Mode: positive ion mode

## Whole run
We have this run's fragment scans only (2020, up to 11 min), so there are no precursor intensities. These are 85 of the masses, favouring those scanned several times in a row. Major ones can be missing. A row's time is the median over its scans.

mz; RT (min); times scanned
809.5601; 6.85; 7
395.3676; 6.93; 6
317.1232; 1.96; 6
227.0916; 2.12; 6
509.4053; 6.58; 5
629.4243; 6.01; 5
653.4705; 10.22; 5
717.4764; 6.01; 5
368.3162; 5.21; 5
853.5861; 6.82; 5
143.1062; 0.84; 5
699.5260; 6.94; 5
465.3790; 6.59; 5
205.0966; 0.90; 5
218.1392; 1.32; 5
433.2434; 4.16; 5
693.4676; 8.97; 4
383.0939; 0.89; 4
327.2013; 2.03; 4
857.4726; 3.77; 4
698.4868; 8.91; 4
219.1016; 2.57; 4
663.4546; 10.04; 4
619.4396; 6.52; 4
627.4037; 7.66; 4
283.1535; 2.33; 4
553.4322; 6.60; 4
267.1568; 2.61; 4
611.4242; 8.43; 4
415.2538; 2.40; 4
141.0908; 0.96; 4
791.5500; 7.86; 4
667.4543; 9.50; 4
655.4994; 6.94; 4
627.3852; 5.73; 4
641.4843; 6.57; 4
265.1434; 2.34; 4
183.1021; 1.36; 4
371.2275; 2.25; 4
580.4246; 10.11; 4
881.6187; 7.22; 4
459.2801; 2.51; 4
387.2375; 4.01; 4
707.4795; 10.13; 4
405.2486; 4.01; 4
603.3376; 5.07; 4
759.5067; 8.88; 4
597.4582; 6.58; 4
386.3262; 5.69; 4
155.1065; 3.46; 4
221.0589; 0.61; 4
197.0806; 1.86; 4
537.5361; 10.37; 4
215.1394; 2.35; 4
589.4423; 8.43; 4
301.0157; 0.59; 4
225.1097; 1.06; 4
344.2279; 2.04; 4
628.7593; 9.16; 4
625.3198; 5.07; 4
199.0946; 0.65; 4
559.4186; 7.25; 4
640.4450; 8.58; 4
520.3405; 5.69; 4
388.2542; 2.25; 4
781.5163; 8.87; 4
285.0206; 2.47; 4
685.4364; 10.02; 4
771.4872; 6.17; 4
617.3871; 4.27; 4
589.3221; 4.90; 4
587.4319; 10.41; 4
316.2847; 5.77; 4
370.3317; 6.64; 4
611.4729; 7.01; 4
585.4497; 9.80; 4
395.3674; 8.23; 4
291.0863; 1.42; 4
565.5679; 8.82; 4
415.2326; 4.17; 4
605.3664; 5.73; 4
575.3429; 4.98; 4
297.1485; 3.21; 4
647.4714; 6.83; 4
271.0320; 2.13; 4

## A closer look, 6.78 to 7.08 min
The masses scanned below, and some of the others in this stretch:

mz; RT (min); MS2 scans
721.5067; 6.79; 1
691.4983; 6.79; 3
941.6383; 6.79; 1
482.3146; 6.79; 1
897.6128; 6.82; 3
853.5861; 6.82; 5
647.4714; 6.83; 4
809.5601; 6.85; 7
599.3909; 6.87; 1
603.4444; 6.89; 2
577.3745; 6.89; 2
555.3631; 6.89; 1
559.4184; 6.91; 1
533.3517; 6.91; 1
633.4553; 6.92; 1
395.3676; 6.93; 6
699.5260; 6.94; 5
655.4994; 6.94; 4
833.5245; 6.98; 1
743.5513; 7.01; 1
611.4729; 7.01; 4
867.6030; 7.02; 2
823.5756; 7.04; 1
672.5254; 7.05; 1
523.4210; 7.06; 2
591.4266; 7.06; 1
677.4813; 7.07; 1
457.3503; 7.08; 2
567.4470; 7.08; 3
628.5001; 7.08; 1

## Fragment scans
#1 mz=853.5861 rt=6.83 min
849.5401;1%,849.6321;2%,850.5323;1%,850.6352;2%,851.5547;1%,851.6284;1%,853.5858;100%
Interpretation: Best ion formula, uncertain: C42H86NaO15+. Another ion of the same compound would help confirm this.

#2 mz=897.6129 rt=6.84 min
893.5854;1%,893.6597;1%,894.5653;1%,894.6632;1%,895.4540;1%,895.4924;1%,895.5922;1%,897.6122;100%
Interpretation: Best ion formula, uncertain: C44H90NaO16+. Another ion of the same compound would help confirm this.

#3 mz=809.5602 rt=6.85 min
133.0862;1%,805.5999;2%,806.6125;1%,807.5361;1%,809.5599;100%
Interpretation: Best ion formula, uncertain: C43H83KN2O7P+. Another ion of the same compound would help confirm this.

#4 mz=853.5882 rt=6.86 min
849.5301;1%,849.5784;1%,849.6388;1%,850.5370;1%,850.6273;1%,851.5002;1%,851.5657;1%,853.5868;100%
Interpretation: Best ion formula, uncertain: C42H86NaO15+. Another ion of the same compound would help confirm this.

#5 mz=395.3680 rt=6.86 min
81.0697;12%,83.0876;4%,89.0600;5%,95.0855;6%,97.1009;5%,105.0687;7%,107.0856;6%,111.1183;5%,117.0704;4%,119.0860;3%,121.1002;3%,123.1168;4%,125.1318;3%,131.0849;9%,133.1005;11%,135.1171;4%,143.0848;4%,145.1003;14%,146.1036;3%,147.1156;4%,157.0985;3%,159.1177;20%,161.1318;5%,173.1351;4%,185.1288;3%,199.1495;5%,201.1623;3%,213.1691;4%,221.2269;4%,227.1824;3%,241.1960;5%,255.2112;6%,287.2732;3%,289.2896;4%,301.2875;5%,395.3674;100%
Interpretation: Best ion formula, uncertain: C29H47+. (p = 0.88). Class: Steroids and steroid derivatives.
Chance of each structure:
  0.19 Ikshusterol, CCC(CCC(C)C1CCC2C3C(O)C=C4CC(O)CCC4(C)C3CCC12C)C(C)C as [M+H-2H2O]+
  0.04 Stigmast-4-ene-3,6-diol, CCC(CCC(C)C1CCC2C3CC(O)C4=CC(O)CCC4(C)C3CCC12C)C(C)C as [M+H-2H2O]+
  0.04 CCC(CCC(C)C1CCC2C3C=CC4=CC=CCC4(C)C3CCC12C)C(C)C as [M+H]+
  0.73 not listed

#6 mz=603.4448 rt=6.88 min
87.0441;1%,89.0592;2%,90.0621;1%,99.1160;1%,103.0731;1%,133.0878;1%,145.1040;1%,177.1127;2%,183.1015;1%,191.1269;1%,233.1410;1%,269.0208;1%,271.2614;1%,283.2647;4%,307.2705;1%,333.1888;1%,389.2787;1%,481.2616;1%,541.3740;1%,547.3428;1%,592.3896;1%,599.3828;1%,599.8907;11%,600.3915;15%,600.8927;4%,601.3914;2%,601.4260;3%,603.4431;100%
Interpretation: By mass alone: 89.0592 C4H9O2+, 87.0441 C4H7O2+.

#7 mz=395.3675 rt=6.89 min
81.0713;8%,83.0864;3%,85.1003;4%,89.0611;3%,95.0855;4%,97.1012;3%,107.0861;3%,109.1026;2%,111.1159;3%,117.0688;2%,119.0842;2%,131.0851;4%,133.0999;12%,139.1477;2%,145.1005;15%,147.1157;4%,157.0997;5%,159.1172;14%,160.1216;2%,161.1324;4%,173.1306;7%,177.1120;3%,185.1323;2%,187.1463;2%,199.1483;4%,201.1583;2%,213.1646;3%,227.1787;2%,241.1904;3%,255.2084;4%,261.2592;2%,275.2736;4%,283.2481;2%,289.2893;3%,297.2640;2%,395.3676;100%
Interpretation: Fragment formulas: 275.2736 C20H35+, 161.1324 C12H17+, 159.1172 C12H15+, 147.1157 C11H15+, 145.1005 C11H13+, 85.1003 C6H13+. Best ion formula, uncertain: C29H47+. (p = 0.88). Class: Steroids and steroid derivatives.
Chance of each structure:
  0.19 Ikshusterol, CCC(CCC(C)C1CCC2C3C(O)C=C4CC(O)CCC4(C)C3CCC12C)C(C)C as [M+H-2H2O]+
  0.04 Stigmast-4-ene-3,6-diol, CCC(CCC(C)C1CCC2C3CC(O)C4=CC(O)CCC4(C)C3CCC12C)C(C)C as [M+H-2H2O]+
  0.04 CCC(CCC(C)C1CCC2C3C=CC4=CC=CCC4(C)C3CCC12C)C(C)C as [M+H]+
  0.73 not listed

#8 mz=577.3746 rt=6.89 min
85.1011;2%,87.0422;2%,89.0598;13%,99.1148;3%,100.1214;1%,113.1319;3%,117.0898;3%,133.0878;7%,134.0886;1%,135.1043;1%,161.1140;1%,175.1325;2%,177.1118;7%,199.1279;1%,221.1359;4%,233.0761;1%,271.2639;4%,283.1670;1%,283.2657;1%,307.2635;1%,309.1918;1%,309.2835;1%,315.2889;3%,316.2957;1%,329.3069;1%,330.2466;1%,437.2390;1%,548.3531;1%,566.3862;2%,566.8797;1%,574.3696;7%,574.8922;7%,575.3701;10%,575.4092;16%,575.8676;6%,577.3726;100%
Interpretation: Best ion formula, uncertain: C33H53O8+. This scan alone may not settle the call.

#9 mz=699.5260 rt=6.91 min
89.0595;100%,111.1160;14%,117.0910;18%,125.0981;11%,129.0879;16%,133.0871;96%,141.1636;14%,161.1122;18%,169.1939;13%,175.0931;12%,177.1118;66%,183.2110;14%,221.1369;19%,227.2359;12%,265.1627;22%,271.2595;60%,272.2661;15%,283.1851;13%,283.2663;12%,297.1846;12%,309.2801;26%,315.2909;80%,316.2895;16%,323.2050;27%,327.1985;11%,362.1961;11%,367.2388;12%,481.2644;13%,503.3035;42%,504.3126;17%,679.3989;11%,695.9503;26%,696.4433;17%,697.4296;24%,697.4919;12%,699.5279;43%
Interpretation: Best ion formula, uncertain: C36H75O12+. This scan alone may not settle the call.

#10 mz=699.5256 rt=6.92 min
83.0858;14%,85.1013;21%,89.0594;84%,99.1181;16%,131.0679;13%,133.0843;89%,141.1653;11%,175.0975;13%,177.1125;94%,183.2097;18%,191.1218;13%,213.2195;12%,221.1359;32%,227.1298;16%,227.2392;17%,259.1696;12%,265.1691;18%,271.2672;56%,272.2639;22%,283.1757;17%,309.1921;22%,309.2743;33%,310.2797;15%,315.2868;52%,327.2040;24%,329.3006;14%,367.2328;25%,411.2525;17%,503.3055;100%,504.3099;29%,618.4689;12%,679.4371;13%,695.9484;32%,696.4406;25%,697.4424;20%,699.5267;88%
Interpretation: Best ion formula, uncertain: C36H75O12+. This scan alone may not settle the call.

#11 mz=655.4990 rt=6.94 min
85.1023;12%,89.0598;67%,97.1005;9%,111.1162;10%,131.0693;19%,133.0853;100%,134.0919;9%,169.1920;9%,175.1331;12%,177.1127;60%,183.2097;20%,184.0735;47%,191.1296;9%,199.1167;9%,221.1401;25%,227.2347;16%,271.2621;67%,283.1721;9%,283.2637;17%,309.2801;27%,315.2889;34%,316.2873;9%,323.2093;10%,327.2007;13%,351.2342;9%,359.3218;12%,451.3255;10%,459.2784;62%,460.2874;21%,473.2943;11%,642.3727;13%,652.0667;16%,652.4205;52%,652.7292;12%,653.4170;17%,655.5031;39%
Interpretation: By mass alone: 111.1162 C8H15+, 97.1005 C7H13+, 89.0598 C4H9O2+. Commonly read as 89.0598 (polyethylene glycol unit), though other structures fit.

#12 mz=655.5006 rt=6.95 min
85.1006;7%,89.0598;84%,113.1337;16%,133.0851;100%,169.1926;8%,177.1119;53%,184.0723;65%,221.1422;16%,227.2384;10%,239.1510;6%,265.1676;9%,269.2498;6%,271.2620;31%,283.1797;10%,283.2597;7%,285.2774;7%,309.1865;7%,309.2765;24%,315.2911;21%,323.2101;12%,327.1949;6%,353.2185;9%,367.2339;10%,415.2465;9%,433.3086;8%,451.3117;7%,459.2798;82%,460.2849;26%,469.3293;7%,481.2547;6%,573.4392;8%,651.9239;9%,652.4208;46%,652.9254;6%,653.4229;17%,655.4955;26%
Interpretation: By mass alone: 89.0598 C4H9O2+, 85.1006 C6H13+. Commonly read as 89.0598 (polyethylene glycol unit), though other structures fit.

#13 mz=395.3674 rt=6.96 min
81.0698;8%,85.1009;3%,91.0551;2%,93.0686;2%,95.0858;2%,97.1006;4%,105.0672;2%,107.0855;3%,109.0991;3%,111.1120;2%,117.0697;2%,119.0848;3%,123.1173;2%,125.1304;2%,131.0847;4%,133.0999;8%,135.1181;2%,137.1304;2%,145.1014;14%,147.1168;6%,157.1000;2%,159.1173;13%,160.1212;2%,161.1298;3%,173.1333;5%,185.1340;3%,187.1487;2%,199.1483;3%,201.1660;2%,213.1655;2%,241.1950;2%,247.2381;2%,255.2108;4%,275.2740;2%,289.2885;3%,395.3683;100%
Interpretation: Best ion formula, uncertain: C29H47+. (p = 0.88). Class: Steroids and steroid derivatives.
Chance of each structure:
  0.19 Ikshusterol, CCC(CCC(C)C1CCC2C3C(O)C=C4CC(O)CCC4(C)C3CCC12C)C(C)C as [M+H-2H2O]+
  0.04 Stigmast-4-ene-3,6-diol, CCC(CCC(C)C1CCC2C3CC(O)C4=CC(O)CCC4(C)C3CCC12C)C(C)C as [M+H-2H2O]+
  0.04 CCC(CCC(C)C1CCC2C3C=CC4=CC=CCC4(C)C3CCC12C)C(C)C as [M+H]+
  0.73 not listed

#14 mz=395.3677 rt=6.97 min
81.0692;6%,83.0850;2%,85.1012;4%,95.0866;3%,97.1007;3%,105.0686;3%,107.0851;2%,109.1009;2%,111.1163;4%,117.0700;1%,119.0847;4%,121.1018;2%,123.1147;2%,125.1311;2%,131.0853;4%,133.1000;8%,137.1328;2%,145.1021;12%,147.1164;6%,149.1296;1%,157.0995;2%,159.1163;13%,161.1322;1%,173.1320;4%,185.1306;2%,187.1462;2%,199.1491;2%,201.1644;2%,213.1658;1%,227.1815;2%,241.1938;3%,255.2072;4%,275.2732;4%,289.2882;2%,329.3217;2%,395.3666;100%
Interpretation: Best ion formula, uncertain: C29H47+. (p = 0.88). Class: Steroids and steroid derivatives.
Chance of each structure:
  0.19 Ikshusterol, CCC(CCC(C)C1CCC2C3C(O)C=C4CC(O)CCC4(C)C3CCC12C)C(C)C as [M+H-2H2O]+
  0.04 Stigmast-4-ene-3,6-diol, CCC(CCC(C)C1CCC2C3CC(O)C4=CC(O)CCC4(C)C3CCC12C)C(C)C as [M+H-2H2O]+
  0.04 CCC(CCC(C)C1CCC2C3C=CC4=CC=CCC4(C)C3CCC12C)C(C)C as [M+H]+
  0.73 not listed

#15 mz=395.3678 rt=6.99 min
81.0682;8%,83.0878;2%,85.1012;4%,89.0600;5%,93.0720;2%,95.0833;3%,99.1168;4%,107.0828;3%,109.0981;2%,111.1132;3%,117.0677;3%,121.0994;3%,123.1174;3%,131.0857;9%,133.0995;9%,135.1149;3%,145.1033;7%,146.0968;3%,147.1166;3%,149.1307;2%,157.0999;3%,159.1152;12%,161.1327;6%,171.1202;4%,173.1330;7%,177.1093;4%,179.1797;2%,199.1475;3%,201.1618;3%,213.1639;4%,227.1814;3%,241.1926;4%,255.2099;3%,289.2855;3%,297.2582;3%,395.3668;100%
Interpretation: Composition C29H47+; not identified further. This scan alone may not settle the call.

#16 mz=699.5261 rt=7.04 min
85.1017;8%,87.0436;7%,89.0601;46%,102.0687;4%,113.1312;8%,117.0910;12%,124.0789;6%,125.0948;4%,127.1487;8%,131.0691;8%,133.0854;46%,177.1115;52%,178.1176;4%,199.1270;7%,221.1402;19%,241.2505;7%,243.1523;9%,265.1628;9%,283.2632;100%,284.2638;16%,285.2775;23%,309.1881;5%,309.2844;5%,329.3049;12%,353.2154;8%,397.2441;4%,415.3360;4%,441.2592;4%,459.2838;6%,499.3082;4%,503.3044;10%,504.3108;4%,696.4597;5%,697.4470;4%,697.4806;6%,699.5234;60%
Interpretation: Likely formula C36H74O12 ([M+H]+, ion C36H75O12+). (p = 0.89). Class: Organooxygen compounds.
Chance of each structure for C36H74O12 [M+H]+:
  0.47 CCCCCCCCCCCCCCOCCOCCOCCOCCOCCOCCOCCOCCOCCOCCOCCO
  0.53 not listed

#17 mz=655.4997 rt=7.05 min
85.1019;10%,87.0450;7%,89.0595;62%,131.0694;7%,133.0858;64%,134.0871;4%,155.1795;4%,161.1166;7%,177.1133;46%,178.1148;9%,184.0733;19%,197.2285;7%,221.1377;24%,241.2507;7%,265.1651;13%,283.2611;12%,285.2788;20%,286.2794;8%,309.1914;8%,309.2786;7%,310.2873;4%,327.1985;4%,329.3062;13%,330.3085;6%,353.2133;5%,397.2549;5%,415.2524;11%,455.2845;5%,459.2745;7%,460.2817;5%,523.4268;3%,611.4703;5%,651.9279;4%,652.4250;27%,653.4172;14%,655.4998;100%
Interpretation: By mass alone: 155.1795 C11H23+, 133.0858 C6H13O3+, 89.0595 C4H9O2+. Commonly read as 133.0858 (polyethylene glycol unit), 89.0595 (polyethylene glycol unit), though other structures fit.

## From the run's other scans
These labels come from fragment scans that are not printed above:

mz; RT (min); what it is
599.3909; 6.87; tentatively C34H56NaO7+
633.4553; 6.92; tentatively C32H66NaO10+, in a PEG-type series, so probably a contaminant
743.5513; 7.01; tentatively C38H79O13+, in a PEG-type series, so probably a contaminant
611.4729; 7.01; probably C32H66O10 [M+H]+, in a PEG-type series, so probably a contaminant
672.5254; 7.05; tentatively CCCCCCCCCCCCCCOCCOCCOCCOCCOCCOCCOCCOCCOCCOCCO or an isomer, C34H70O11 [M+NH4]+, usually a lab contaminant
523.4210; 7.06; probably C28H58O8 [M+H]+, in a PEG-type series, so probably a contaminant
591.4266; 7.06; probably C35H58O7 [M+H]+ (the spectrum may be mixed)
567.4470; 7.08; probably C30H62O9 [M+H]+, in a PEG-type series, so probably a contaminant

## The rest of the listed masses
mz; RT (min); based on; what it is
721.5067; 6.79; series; probably a PEG-type polymer or detergent, in a series 44.026 Da apart in neutral mass
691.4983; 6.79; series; probably a PEG-type polymer or detergent, in a series 44.026 Da apart in neutral mass
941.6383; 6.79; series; probably a PEG-type polymer or detergent, in a series 44.026 Da apart in neutral mass
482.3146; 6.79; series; probably a PEG-type polymer or detergent, in a series 44.026 Da apart in neutral mass
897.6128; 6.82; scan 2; tentatively C44H90NaO16+, in a PEG-type series, so probably a contaminant
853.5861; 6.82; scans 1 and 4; tentatively C42H86NaO15+, in a PEG-type series, so probably a contaminant
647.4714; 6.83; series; probably a PEG-type polymer or detergent, in a series 44.026 Da apart in neutral mass
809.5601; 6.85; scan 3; tentatively C43H83KN2O7P+
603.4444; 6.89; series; probably a PEG-type polymer or detergent, in a series 44.026 Da apart in neutral mass
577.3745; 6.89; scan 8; tentatively C33H53O8+
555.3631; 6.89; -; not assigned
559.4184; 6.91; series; probably a PEG-type polymer or detergent, in a series 44.026 Da apart in neutral mass
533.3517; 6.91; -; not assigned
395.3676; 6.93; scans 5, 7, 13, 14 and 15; tentatively C29H47+
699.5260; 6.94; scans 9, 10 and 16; probably C36H74O12 [M+H]+, in a PEG-type series, so probably a contaminant
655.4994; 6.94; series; probably a PEG-type polymer or detergent, in a series 44.026 Da apart in neutral mass
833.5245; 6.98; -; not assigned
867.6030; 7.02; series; probably a PEG-type polymer or detergent, in a series 44.026 Da apart in neutral mass
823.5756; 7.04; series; probably a PEG-type polymer or detergent, in a series 44.026 Da apart in neutral mass
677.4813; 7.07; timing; probably [M+Na]+ of the molecule that gives 672.5254 (C34H70O11), usually a lab contaminant
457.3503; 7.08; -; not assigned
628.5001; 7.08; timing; probably [M+NH4]+ of the molecule that gives 611.4729 (C32H66O10), in a PEG-type series, so probably a contaminant

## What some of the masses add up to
- At 7.01 min, 2 masses probably come from one molecule, C32H66O10, in a PEG-type series, so probably a contaminant: 611.4729 [M+H]+ and 628.5001 [M+NH4]+.
- At 7.05 min, 2 masses probably come from one molecule, tentatively CCCCCCCCCCCCCCOCCOCCOCCOCCOCCOCCOCCOCCOCCOCCO or an isomer (C34H70O11), usually a lab contaminant: 672.5254 [M+NH4]+ and 677.4813 [M+Na]+.